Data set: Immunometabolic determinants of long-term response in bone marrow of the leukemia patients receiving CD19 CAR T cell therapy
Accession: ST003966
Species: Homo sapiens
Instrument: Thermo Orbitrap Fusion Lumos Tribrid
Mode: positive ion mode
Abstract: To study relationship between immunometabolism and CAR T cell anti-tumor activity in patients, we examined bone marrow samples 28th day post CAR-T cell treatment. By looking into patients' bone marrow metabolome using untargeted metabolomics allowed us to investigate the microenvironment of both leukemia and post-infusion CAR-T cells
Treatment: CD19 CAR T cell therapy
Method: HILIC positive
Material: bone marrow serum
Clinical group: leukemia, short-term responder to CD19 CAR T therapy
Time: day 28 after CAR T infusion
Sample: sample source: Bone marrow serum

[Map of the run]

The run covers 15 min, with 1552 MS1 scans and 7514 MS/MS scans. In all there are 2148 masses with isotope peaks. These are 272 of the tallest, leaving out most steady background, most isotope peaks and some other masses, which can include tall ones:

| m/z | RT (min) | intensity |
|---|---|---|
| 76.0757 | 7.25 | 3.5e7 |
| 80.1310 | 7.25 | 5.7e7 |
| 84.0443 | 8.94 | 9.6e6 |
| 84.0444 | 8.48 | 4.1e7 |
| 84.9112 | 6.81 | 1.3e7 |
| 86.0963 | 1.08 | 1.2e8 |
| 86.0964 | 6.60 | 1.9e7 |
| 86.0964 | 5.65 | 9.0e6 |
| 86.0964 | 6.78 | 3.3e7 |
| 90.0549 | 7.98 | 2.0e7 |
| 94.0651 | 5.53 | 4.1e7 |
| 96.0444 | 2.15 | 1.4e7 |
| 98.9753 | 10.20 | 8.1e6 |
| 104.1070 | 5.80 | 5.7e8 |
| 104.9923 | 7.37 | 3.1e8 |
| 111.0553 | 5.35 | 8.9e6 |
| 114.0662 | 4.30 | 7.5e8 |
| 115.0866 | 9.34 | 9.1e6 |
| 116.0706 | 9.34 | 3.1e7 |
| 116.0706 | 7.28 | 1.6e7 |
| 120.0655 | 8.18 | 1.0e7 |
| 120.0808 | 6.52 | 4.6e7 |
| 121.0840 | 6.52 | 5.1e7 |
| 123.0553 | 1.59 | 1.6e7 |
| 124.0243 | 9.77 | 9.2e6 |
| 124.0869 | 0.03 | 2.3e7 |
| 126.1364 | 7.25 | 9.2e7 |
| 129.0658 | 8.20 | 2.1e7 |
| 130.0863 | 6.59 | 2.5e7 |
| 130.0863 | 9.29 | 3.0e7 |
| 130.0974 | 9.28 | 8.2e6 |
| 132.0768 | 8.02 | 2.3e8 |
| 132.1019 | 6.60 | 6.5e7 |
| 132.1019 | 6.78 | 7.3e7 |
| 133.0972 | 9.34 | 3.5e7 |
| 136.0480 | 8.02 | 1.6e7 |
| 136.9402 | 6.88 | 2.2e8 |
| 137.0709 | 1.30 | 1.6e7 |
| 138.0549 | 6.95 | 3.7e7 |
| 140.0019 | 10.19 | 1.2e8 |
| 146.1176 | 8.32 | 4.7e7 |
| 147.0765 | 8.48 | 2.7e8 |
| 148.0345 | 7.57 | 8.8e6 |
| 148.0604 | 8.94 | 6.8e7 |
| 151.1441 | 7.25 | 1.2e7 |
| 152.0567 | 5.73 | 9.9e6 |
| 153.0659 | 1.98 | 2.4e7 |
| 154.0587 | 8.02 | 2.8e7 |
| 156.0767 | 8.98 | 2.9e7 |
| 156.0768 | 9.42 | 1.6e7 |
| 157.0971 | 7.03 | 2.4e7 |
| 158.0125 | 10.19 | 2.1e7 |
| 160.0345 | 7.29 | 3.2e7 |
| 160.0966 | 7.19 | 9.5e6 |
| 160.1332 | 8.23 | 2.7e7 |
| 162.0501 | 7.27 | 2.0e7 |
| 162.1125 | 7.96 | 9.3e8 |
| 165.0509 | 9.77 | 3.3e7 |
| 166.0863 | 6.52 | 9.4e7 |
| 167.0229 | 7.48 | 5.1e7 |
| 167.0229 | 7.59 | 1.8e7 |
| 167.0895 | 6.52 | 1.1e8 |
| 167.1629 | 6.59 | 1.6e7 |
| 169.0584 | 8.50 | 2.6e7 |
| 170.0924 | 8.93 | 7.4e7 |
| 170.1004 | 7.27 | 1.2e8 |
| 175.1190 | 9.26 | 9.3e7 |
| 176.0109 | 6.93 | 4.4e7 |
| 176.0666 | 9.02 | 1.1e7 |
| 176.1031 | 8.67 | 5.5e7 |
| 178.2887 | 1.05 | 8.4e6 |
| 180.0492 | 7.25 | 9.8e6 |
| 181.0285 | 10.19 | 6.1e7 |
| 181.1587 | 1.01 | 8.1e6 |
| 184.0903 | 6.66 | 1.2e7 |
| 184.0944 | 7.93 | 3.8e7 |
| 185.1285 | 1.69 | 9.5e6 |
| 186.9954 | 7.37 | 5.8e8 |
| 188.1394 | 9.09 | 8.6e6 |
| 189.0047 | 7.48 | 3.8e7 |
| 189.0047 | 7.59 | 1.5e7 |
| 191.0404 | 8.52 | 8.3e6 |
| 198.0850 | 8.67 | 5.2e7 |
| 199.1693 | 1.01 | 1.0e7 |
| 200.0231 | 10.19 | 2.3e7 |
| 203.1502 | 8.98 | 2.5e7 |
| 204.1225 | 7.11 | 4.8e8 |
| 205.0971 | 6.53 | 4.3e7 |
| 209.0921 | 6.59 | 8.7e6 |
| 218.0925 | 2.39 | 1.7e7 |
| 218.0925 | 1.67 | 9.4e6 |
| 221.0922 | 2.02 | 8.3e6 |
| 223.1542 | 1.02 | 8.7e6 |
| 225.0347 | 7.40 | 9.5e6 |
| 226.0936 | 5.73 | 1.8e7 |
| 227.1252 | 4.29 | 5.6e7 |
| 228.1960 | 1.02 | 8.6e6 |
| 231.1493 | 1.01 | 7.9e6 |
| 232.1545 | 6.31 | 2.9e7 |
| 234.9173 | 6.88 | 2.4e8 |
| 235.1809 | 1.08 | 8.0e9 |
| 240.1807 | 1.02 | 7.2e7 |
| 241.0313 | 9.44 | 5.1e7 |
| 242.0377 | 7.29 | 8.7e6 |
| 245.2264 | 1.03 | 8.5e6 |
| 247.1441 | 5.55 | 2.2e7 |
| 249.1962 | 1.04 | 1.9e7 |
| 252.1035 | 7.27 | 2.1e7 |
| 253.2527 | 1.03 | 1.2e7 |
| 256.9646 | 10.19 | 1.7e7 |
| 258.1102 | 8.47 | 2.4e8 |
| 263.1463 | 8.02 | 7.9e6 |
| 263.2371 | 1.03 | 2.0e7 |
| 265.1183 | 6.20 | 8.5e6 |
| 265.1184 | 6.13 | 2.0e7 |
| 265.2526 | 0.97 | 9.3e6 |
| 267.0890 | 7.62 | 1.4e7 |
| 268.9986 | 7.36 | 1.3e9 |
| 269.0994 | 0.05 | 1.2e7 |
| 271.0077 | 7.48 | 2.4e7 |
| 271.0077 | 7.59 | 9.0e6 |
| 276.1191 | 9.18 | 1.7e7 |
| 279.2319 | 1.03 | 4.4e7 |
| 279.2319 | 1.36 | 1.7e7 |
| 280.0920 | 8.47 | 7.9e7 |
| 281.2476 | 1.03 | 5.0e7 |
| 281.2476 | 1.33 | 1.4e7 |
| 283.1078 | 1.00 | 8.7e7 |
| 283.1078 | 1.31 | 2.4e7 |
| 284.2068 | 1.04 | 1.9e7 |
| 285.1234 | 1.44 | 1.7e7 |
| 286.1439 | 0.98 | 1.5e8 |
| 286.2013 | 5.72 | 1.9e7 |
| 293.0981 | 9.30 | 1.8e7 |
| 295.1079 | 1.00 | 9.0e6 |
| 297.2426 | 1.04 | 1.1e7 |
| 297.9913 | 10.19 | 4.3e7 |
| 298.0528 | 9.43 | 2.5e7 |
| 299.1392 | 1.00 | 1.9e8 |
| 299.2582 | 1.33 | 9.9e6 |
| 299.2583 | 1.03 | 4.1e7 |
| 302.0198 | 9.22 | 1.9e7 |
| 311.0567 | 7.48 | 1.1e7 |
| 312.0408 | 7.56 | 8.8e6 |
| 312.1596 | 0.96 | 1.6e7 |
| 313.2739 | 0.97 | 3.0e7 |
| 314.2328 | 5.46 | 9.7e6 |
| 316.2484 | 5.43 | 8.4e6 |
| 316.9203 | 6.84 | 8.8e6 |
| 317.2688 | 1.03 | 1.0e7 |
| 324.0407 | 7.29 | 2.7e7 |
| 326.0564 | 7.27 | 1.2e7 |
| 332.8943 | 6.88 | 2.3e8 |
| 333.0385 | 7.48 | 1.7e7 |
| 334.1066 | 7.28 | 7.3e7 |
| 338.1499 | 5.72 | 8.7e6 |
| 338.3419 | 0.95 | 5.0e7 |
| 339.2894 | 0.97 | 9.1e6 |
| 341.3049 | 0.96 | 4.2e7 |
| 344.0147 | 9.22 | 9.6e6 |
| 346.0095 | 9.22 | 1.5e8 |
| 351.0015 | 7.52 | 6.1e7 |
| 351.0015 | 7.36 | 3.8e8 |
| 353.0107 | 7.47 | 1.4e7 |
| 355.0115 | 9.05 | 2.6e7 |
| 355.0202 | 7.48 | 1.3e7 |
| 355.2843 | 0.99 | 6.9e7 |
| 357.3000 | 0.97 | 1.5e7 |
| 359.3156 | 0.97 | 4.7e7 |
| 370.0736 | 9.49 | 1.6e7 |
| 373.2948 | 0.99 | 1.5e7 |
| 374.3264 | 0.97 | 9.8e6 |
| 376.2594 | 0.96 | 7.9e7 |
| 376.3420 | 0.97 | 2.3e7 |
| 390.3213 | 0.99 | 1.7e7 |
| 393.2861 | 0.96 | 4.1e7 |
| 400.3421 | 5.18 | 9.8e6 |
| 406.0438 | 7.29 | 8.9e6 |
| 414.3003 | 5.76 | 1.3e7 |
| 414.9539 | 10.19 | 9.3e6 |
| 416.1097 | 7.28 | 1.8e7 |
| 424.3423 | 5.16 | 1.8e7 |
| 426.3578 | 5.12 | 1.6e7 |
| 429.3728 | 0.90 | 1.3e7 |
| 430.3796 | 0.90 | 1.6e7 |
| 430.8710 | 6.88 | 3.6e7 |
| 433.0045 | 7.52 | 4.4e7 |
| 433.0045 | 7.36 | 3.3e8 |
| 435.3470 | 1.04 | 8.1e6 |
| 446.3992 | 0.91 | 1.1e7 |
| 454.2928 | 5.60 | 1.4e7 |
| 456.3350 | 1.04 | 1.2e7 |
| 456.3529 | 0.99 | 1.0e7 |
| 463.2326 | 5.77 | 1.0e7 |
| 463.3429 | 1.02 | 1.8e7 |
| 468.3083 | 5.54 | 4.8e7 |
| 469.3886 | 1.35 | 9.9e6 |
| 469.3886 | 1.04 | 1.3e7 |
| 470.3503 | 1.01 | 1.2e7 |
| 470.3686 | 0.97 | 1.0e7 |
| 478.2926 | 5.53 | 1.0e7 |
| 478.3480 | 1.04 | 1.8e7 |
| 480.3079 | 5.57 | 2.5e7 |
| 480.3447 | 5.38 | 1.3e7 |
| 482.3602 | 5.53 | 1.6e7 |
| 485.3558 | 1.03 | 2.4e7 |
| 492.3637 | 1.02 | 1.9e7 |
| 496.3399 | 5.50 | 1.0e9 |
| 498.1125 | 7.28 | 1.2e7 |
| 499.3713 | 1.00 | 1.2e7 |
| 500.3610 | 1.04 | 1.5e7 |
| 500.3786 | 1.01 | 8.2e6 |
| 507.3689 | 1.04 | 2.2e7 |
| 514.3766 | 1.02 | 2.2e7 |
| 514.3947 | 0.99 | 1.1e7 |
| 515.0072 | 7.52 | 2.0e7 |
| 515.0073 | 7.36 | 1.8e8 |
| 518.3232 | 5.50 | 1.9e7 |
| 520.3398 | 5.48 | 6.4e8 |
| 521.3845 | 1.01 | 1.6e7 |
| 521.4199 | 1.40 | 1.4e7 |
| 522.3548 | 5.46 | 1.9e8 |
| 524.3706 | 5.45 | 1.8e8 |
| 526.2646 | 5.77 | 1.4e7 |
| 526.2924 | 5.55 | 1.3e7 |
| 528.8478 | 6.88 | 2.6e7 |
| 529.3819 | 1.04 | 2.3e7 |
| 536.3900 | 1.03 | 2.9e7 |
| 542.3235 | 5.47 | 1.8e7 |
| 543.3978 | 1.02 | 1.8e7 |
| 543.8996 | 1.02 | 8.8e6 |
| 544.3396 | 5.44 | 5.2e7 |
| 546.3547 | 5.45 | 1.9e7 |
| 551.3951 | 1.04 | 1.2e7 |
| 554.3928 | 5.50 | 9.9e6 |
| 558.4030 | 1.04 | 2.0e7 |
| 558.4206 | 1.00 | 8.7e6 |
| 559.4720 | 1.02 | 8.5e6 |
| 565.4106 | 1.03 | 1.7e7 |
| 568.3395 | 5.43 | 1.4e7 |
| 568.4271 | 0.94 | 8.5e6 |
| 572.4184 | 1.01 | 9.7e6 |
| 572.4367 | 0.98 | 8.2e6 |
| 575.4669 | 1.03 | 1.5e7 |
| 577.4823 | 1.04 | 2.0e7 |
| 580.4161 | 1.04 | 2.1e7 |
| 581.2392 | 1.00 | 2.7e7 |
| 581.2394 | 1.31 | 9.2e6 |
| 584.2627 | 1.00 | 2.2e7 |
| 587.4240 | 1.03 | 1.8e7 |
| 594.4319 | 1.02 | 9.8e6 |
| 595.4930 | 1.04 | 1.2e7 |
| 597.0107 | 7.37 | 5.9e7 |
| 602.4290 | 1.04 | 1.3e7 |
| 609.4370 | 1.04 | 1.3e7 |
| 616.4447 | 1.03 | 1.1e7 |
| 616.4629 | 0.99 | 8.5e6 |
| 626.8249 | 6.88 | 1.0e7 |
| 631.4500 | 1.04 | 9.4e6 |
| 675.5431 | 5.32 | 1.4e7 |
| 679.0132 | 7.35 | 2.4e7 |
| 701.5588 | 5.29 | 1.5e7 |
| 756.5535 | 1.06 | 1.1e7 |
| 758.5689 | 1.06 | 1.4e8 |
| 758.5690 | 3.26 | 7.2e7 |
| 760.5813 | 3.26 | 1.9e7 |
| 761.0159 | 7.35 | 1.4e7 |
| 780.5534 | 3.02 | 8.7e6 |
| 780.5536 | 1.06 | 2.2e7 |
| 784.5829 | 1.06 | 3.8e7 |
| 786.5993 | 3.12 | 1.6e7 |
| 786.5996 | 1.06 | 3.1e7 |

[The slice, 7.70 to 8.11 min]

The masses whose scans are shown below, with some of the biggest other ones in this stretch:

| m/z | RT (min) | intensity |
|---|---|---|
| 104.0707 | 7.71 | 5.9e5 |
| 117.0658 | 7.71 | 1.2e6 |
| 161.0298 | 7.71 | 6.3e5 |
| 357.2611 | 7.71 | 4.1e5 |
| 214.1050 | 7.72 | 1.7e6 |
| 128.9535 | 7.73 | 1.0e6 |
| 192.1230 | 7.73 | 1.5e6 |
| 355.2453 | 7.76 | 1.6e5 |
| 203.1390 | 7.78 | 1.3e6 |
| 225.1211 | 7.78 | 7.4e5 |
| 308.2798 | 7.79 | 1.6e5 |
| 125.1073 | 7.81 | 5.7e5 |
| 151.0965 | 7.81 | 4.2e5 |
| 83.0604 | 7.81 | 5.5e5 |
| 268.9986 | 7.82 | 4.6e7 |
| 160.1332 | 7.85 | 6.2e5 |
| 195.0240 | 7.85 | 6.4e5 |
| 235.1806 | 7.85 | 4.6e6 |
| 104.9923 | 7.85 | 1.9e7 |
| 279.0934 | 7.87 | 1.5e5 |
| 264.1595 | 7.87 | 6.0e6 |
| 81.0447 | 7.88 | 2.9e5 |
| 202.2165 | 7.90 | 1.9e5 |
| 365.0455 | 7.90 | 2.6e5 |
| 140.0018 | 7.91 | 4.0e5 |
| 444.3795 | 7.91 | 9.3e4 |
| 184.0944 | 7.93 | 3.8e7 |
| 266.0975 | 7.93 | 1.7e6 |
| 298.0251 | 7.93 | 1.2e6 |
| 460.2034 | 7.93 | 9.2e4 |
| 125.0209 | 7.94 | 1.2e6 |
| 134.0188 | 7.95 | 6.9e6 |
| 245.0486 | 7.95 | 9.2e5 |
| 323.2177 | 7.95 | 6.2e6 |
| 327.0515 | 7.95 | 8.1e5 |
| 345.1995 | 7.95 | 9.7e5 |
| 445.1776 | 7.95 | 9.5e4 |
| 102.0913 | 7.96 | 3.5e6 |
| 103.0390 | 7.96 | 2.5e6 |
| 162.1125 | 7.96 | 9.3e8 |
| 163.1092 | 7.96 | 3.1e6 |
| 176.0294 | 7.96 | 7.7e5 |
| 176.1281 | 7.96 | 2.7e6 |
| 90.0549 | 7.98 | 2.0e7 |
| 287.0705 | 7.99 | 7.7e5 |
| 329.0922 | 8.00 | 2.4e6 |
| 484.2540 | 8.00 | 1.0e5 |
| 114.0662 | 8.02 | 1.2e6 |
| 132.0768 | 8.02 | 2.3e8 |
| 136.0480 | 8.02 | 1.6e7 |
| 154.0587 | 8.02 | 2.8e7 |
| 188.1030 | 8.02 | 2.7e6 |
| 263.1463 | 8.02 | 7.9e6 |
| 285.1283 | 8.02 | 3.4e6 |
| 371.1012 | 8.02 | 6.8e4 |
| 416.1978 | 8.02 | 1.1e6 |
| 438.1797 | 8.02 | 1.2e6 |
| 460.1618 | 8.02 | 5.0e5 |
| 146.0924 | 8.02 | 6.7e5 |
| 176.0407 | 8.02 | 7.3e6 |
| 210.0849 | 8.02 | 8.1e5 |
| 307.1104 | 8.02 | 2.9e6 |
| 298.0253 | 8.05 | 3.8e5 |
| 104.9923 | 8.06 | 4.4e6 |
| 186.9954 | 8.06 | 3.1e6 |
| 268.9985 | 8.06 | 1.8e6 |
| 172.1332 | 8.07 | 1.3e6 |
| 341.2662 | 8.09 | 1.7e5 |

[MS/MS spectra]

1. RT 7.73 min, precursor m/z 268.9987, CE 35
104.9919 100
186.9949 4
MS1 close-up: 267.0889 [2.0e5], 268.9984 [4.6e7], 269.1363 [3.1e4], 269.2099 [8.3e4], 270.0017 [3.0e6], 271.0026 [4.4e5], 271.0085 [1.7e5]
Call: Reads as salt cluster ion (C6H9O6Na4+). Estimated probability 0.97.

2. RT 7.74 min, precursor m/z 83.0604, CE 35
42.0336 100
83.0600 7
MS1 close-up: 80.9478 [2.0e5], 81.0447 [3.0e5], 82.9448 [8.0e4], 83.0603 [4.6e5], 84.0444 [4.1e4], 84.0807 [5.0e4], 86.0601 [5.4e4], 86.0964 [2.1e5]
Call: Ion formula C4H7N2+; adduct and structure open. Estimated probability 0.99.
Peak assignments: 42.0336: C2H4N+ (loss of C2H3N); 83.0600: precursor

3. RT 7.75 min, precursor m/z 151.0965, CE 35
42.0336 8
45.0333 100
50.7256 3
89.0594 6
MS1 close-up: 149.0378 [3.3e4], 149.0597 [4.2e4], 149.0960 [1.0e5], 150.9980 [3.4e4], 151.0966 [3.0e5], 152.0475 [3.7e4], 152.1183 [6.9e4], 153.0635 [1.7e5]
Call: Likely Triethylene glycol, OCCOCCOCCO (C6H14O4, [M+H]+). Estimated probability 0.77. Class: Organooxygen compounds.
Chance of each structure for C6H14O4 [M+H]+: Triethylene glycol, OCCOCCOCCO: 77%; other: 23%
Peak assignments: 45.0333: C2H5O+; 89.0594: C4H9O2+ (*CCOCCO)

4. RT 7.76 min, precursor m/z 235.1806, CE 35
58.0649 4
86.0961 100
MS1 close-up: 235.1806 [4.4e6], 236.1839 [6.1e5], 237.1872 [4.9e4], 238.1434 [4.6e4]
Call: Ion C14H23N2O+, likely [M+H]+ of C14H22N2O; structure open. Estimated probability 0.99.
Peak assignments: 86.0961: C5H12N+

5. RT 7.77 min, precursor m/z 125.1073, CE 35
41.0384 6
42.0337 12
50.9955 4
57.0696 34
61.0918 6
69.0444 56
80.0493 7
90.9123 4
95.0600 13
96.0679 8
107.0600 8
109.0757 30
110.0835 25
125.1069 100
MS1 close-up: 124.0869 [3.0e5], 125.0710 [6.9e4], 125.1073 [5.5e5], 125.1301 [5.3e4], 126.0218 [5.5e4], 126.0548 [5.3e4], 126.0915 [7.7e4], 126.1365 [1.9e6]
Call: Ion formula C7H13N2+; adduct and structure open. Estimated probability 1.00. Class: Azoles.
Peak assignments: 41.0384: C3H5+ (loss of C4H8N2); 42.0337: C2H4N+ (loss of C5H9N); 57.0696: C4H9+ (loss of C3H4N2); 69.0444: C3H5N2+ (loss of C4H8); 80.0493: C5H6N+ (loss of C2H7N); 95.0600: C5H7N2+ (loss of C2H6); 109.0757: C6H9N2+ (loss of CH4); 125.1069: precursor

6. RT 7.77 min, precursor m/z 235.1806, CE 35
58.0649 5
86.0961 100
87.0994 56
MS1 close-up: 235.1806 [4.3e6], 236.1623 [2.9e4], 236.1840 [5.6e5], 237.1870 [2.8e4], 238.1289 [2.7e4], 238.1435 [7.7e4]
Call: Ion C14H23N2O+, likely [M+H]+ of C14H22N2O; structure open. Estimated probability 0.99. Class: Benzene and substituted derivatives.
Peak assignments: 58.0649: C3H8N+; 86.0961: C5H12N+

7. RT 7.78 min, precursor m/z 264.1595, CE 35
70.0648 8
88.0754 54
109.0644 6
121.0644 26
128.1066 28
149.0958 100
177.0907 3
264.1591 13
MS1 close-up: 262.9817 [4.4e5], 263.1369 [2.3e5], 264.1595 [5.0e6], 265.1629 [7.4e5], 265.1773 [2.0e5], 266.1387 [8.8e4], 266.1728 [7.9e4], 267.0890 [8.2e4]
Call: Ion formula C15H22NO3+; adduct and structure open. Estimated probability 1.00. Class: Organooxygen compounds.
Peak assignments: 70.0648: C4H8N+; 88.0754: C4H10NO+; 109.0644: C7H9O+; 121.0644: C8H9O+; 128.1066: C7H14NO+; 149.0958: C10H13O+; 264.1591: precursor

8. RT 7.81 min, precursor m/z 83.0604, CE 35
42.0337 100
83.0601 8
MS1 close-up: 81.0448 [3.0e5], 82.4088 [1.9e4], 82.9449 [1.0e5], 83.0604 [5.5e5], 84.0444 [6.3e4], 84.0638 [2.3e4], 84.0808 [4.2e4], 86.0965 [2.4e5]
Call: Ion formula C4H7N2+; adduct and structure open. Estimated probability 0.99.
Peak assignments: 42.0337: C2H4N+ (loss of C2H3N); 83.0601: precursor

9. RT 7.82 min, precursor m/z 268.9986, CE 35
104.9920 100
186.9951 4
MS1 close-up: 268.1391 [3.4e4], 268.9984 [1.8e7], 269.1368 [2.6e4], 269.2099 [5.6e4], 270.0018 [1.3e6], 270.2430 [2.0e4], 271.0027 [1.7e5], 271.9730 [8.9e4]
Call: Reads as salt cluster ion (C6H9O6Na4+). A better scan would help confirm this. Estimated probability 0.95.

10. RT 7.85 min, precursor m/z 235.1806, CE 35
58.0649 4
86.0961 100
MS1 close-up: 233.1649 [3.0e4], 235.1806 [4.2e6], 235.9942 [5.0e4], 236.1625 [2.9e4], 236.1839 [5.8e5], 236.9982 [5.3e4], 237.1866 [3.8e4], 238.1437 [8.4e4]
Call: Ion C14H23N2O+, likely [M+H]+ of C14H22N2O; structure open. Estimated probability 0.99.
Peak assignments: 86.0961: C5H12N+

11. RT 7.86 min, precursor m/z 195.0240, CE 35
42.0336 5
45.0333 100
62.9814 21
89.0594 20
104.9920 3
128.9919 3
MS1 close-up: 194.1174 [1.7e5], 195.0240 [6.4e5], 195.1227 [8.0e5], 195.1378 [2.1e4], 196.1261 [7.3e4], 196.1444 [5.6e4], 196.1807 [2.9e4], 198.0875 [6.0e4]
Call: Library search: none. Candidate ion formulas, none certain: C6H12O3PS+, score 0.32. The spectrum may be mixed.

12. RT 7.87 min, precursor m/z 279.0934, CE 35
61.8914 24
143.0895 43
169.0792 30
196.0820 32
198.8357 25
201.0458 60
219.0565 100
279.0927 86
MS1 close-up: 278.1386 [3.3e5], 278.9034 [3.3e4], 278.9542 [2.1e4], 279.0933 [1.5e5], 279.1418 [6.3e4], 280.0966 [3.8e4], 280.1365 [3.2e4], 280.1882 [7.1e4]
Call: Tentative composition C18H16OP+. Much of the strong signal is not assigned to this ion.

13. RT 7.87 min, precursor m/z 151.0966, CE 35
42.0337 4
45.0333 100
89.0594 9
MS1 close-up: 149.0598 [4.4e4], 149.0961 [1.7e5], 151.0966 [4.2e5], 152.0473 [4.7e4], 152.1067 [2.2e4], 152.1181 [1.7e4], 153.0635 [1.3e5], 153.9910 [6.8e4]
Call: Likely Triethylene glycol, OCCOCCOCCO (C6H14O4, [M+H]+). Estimated probability 0.77. Class: Organooxygen compounds.
Chance of each structure for C6H14O4 [M+H]+: Triethylene glycol, OCCOCCOCCO: 77%; other: 23%
Peak assignments: 45.0333: C2H5O+; 89.0594: C4H9O2+ (*CCOCCO)

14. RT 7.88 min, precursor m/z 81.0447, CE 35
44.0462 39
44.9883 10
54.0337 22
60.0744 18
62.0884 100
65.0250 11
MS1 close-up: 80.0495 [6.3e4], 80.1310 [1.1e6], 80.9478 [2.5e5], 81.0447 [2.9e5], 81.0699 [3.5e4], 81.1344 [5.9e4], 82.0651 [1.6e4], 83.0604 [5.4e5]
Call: Tentative composition C4H5N2+. The call may need more than this one scan. Much of the strong signal is not assigned to this ion. The spectrum may be mixed.

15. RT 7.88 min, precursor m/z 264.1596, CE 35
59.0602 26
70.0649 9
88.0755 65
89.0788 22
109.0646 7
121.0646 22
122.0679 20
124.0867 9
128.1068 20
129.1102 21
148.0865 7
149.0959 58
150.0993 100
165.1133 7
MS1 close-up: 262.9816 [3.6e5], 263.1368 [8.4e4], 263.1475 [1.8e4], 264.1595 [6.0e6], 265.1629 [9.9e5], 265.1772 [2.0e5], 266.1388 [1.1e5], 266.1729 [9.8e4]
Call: Ion C15H22NO3+, likely [M+H]+ of C15H21NO3; structure open. Much of the strong signal is not assigned to this ion.

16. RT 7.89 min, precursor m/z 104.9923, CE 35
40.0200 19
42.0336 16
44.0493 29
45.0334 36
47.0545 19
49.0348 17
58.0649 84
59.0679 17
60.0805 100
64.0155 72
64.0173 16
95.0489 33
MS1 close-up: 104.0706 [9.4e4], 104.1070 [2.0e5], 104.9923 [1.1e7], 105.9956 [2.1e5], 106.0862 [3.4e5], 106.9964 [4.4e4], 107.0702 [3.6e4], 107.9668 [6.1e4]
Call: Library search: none. No formula scored well.

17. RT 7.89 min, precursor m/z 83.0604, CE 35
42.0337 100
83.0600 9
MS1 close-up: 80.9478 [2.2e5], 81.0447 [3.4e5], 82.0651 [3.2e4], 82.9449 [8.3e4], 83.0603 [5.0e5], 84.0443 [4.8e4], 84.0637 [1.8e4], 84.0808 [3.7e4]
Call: Ion formula C4H7N2+; adduct and structure open. Estimated probability 0.99.
Peak assignments: 42.0337: C2H4N+ (loss of C2H3N); 83.0600: precursor

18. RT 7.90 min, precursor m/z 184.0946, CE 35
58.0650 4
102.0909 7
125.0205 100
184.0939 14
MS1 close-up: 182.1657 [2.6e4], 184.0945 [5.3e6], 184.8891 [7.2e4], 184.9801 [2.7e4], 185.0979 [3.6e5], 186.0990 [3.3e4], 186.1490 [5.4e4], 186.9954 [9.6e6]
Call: Likely Carnitine, C[N+](C)(C)CC(O)CC(=O)O (C7H15NO3, [M+Na]+). Estimated probability 0.72.
Chance of each structure for C7H16NO3 [M+Na]+: Carnitine, C[N+](C)(C)CC(O)CC(=O)O: 72%; other: 28%
Peak assignments: 58.0650: C3H8N+ dimethyliminium; 102.0909: C5H12NO+ (loss of C2H3NaO2); 125.0205: C4H6NaO3+ (loss of C3H9N); 184.0939: precursor

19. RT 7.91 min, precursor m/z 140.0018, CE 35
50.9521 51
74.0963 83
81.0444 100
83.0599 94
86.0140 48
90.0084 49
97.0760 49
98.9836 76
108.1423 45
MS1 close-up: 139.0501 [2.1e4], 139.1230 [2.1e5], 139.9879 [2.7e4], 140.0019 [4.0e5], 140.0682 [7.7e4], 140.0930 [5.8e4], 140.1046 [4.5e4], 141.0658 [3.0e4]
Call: Reads as inorganic or metal-containing ion. A better scan would help confirm this. Estimated probability 0.78.

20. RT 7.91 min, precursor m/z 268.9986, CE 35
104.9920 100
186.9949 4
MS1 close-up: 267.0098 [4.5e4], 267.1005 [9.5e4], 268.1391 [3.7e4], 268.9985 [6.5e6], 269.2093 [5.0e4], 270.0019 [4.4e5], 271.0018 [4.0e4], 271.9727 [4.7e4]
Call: Reads as salt cluster ion (C6H9O6Na4+). Estimated probability 0.97.

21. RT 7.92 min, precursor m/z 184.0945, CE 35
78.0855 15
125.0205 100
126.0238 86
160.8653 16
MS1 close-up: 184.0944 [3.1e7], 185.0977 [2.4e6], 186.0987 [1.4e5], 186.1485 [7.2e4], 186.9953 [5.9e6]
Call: Ion formula C7H15NNaO3+; adduct and structure open. Another ion of the same compound would help confirm this. Much of the strong signal is not assigned to this ion.

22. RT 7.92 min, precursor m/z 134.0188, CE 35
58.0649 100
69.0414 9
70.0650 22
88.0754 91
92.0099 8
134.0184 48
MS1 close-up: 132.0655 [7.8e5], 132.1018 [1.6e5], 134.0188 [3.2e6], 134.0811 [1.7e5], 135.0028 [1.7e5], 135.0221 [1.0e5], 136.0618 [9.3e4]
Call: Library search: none. No formula scored well.

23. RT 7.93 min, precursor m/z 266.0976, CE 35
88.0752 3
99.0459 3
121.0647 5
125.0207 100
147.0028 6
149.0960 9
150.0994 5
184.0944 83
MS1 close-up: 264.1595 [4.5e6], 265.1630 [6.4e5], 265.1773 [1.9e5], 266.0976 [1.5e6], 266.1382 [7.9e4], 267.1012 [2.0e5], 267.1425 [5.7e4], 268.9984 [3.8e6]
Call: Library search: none. No formula scored well. By mass alone: 149.0960 C10H13O+, 121.0647 C8H9O+.

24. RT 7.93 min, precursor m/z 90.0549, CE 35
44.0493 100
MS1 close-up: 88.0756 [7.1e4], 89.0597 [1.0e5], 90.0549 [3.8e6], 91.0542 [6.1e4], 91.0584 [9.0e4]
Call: Ion C3H8NO2+, likely [M+H]+ of C3H7NO2; structure open. Estimated probability 0.92. Class: Carboxylic acids and derivatives. A better scan would help confirm this.
Chance of each structure for C3H7NO2 [M+H]+: Alanine, CC(N)C(=O)O: 29%; Sarcosine, CNCC(=O)O: 11%; other: 60%
Peak assignments: 44.0493: C2H6N+ (loss of CH2O2)

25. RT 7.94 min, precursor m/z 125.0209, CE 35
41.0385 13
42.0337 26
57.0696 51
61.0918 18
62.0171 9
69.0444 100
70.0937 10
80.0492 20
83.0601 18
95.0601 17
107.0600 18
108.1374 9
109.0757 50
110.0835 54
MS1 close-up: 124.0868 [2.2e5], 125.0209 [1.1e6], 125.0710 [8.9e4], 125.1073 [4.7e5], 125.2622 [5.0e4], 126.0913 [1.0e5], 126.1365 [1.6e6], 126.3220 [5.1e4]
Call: Elutes with scan 18, which has this ion among its fragments, so it may be a piece formed before the scan. Going by this scan only: Ion formula C4H6NaO3+; adduct and structure open. Another ion of the same compound would help confirm this. Much of the strong signal is not assigned to this ion.

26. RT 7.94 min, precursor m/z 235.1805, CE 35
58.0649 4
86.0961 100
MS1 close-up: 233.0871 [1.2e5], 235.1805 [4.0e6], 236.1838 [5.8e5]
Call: Ion C14H23N2O+, likely [M+H]+ of C14H22N2O; structure open. Estimated probability 0.99.
Peak assignments: 86.0961: C5H12N+

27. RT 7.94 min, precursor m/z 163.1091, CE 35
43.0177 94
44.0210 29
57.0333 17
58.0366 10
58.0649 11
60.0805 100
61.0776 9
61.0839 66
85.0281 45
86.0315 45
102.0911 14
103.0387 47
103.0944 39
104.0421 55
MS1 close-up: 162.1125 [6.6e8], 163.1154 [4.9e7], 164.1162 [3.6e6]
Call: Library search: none. No formula scored well. By mass alone: 103.0387 C4H7O3+, 102.0911 C5H12NO+, 60.0805 C3H10N+, 58.0649 C3H8N+, 57.0333 C3H5O+, 43.0177 C2H3O+. The spectrum may be mixed.

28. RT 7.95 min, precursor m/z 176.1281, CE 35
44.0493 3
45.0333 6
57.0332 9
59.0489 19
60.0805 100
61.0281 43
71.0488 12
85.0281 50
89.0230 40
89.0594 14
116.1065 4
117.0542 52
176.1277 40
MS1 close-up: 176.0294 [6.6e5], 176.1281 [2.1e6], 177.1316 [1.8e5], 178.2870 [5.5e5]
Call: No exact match. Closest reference: Carnitine, C[N+](C)(C)CC(O)CC(=O)[O-] ([M+H]+ 162.1125), shifted by +14.0157 (+CH2). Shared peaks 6, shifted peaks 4. Likely C8H17NO3, observed as [M+H]+. Treat the relationship as a lead only.
Peak assignments: 57.0332: C3H5O+; 60.0805: C3H10N+; 61.0281: C2H5O2+; 71.0488: C4H7O+; 85.0281: C4H5O2+; 116.1065: C6H14NO+ (loss of C2H4O2); 117.0542: C5H9O3+ (loss of C3H9N); 176.1277: precursor

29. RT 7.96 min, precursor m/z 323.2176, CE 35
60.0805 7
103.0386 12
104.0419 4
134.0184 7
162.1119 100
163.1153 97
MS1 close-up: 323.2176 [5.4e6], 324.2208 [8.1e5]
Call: Elutes with scan 18, and together they fit one molecule, C7H15NO3, as [M+Na]+ there and [2M+H]+ here. So this ion is probably C14H31N2O6+.
Peak assignments: 60.0805: C3H10N+; 103.0386: C4H7O3+; 162.1119: C7H16NO3+

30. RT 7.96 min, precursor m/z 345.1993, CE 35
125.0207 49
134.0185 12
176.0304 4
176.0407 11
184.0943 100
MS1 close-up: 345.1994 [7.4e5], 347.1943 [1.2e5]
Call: Elutes with scan 18, and the two masses fit one molecule, C7H15NO3, as [M+Na]+ there and [2M+Na]+ here. [2M+Na]+ of C7H15NO3; best candidate, uncertain: Carnitine, C[N+](C)(C)CC(O)CC(=O)O. Another ion of the same compound would help confirm this. Estimated probability 0.66.
Peak assignments: 125.0207: C4H6NaO3+; 184.0943: C7H15NNaO3+

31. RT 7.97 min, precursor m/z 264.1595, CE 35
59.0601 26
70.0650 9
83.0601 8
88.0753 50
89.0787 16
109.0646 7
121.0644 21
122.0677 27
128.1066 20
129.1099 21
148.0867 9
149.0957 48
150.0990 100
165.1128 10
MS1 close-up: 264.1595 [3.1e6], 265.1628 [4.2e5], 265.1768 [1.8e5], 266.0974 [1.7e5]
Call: Ion C15H22NO3+, likely [M+H]+ of C15H21NO3; structure open. Much of the strong signal is not assigned to this ion.

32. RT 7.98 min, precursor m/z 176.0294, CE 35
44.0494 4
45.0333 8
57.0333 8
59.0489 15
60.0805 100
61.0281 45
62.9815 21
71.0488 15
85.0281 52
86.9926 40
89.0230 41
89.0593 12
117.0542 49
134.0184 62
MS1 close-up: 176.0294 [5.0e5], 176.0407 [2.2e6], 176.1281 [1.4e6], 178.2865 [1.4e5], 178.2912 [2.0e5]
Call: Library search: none. No formula scored well. Mass differences fit C2H2O to 134.0184. The spectrum may be mixed.

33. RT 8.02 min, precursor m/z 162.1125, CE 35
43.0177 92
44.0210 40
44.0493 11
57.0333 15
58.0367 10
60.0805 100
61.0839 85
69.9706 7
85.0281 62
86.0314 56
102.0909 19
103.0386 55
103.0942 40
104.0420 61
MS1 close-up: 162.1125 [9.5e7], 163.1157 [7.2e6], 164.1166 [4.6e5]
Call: Ion formula C7H16NO3+; adduct and structure open. Estimated probability 1.00. Class: Organonitrogen compounds.
Peak assignments: 43.0177: C2H3O+; 44.0493: C2H6N+; 57.0333: C3H5O+; 60.0805: C3H10N+; 85.0281: C4H5O2+; 102.0909: C5H12NO+ (loss of C2H4O2); 103.0386: C4H7O3+ (loss of C3H9N)

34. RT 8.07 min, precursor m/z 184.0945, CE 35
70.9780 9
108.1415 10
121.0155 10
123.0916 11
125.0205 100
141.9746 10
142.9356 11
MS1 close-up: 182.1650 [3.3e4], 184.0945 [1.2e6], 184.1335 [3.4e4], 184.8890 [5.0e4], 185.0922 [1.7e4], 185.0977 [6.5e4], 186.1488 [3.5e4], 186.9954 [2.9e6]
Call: [M+Na]+ of C7H15NO3; best candidate, uncertain: Carnitine, C[N+](C)(C)CC(O)CC(=O)O. A better scan would help confirm this. Estimated probability 0.67.
Chance of each structure for C7H16NO3 [M+Na]+: Carnitine, C[N+](C)(C)CC(O)CC(=O)O: 67%; other: 33%
Peak assignments: 125.0205: C4H6NaO3+ (loss of C3H9N)

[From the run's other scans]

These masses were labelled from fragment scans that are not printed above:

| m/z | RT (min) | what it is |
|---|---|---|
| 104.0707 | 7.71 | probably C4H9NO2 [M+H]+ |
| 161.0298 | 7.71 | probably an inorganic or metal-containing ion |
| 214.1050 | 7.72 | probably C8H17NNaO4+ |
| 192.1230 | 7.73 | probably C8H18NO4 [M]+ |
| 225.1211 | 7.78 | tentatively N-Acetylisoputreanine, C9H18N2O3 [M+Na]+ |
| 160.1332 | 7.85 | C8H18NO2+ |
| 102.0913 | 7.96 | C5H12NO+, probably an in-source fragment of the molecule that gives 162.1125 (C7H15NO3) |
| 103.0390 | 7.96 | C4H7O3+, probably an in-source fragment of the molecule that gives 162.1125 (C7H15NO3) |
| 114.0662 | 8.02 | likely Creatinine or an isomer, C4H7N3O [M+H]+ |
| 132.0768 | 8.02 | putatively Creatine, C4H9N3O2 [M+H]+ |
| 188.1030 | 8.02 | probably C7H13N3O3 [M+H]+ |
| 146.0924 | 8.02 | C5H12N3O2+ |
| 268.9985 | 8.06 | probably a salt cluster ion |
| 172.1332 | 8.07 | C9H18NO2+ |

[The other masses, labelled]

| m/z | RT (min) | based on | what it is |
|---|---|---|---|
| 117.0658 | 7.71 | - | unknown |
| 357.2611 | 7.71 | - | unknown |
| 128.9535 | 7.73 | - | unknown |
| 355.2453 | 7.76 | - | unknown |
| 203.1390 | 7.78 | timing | probably [M+H]+ of the molecule that gives 225.1211 (tentatively N-Acetylisoputreanine) |
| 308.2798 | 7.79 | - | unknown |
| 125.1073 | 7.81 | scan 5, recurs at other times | C7H13N2+ (perhaps background, or a peak's tail) |
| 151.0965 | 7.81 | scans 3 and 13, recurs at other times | likely Triethylene glycol, C6H14O4 [M+H]+, usually a lab contaminant (perhaps background, or a peak's tail) |
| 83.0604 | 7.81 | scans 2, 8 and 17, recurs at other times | C4H7N2+ (perhaps background, or a peak's tail) |
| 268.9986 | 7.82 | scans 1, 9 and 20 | probably a salt cluster ion |
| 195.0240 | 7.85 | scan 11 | unknown |
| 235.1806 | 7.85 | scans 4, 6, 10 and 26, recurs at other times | probably C14H22N2O [M+H]+ (perhaps background, or a peak's tail) |
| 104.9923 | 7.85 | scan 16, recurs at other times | unknown (perhaps background, or a peak's tail) |
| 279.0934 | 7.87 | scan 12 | tentatively C18H16OP+ (the spectrum may be mixed) |
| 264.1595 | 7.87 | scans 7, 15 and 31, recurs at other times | probably C15H21NO3 [M+H]+ (the spectrum may be mixed) (perhaps background, or a peak's tail) |
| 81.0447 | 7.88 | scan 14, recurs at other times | tentatively C4H5N2+ (the spectrum may be mixed) (perhaps background, or a peak's tail) |
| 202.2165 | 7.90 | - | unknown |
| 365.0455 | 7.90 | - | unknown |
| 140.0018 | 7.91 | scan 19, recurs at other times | probably an inorganic or metal-containing ion (perhaps background, or a peak's tail) |
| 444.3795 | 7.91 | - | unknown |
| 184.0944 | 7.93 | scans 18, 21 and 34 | likely Carnitine, C7H15NO3 [M+Na]+ |
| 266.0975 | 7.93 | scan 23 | unknown |
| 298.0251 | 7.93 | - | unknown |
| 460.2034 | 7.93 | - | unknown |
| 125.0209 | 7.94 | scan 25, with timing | C4H6NaO3+, probably an in-source fragment of the molecule that gives 184.0944 (likely Carnitine) |
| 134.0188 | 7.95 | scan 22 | unknown |
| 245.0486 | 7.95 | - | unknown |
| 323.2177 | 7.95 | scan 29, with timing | probably [2M+H]+ of the molecule that gives 184.0944 (likely Carnitine) |
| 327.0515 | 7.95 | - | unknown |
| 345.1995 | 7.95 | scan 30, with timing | probably [2M+Na]+ of the molecule that gives 184.0944 (likely Carnitine) |
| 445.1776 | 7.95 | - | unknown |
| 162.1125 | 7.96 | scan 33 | C7H16NO3+, which with 102.0913 and 103.0390 fits [M+H]+ of C7H15NO3 |
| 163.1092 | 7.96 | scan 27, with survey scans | probably an isotope peak of 162.1125 |
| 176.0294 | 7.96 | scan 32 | unknown |
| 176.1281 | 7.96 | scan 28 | probably C8H17NO3 [M+H]+ |
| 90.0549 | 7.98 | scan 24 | probably C3H7NO2 [M+H]+ |
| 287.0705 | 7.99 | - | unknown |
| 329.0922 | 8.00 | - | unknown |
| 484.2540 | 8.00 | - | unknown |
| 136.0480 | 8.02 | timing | probably [M+Na]+ of the molecule that gives 114.0662 (likely Creatinine or an isomer) |
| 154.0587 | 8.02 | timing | probably [M+Na]+ of the molecule that gives 132.0768 (putatively Creatine) |
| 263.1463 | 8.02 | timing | probably [2M+H]+ of the molecule that gives 132.0768 (putatively Creatine) |
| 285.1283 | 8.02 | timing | probably [2M+Na]+ of the molecule that gives 132.0768 (putatively Creatine) |
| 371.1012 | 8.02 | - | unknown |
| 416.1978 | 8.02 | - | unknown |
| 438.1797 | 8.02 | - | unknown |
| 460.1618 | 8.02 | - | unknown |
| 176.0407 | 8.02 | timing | probably [M+2Na-H]+ of the molecule that gives 132.0768 (putatively Creatine) |
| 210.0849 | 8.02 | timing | probably [M+Na]+ of the molecule that gives 188.1030 (C7H13N3O3) |
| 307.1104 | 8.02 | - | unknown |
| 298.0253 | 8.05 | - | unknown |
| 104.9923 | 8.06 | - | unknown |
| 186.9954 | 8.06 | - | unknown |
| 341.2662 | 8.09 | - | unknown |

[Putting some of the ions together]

- At 7.78 min, 2 masses probably come from one molecule, tentatively N-Acetylisoputreanine (C9H18N2O3): 225.1211 [M+Na]+ and 203.1390 [M+H]+.
- At 7.93 min, 4 masses probably come from one molecule, likely Carnitine (C7H15NO3): 184.0944 [M+Na]+, 323.2177 [2M+H]+, 345.1995 [2M+Na]+ and 125.0209 fragment.
- At 7.96 min, 3 masses probably come from one molecule, C7H15NO3: 162.1125 [M+H]+, 102.0913 fragment and 103.0390 fragment.
- At 8.02 min, 5 masses probably come from one molecule, putatively Creatine (C4H9N3O2): 132.0768 [M+H]+, 154.0587 [M+Na]+, 176.0407 [M+2Na-H]+, 263.1463 [2M+H]+ and 285.1283 [2M+Na]+.
- At 8.02 min, 2 masses probably come from one molecule, likely Creatinine or an isomer (C4H7N3O): 114.0662 [M+H]+ and 136.0480 [M+Na]+.
- At 8.02 min, 2 masses probably come from one molecule, C7H13N3O3: 188.1030 [M+H]+ and 210.0849 [M+Na]+.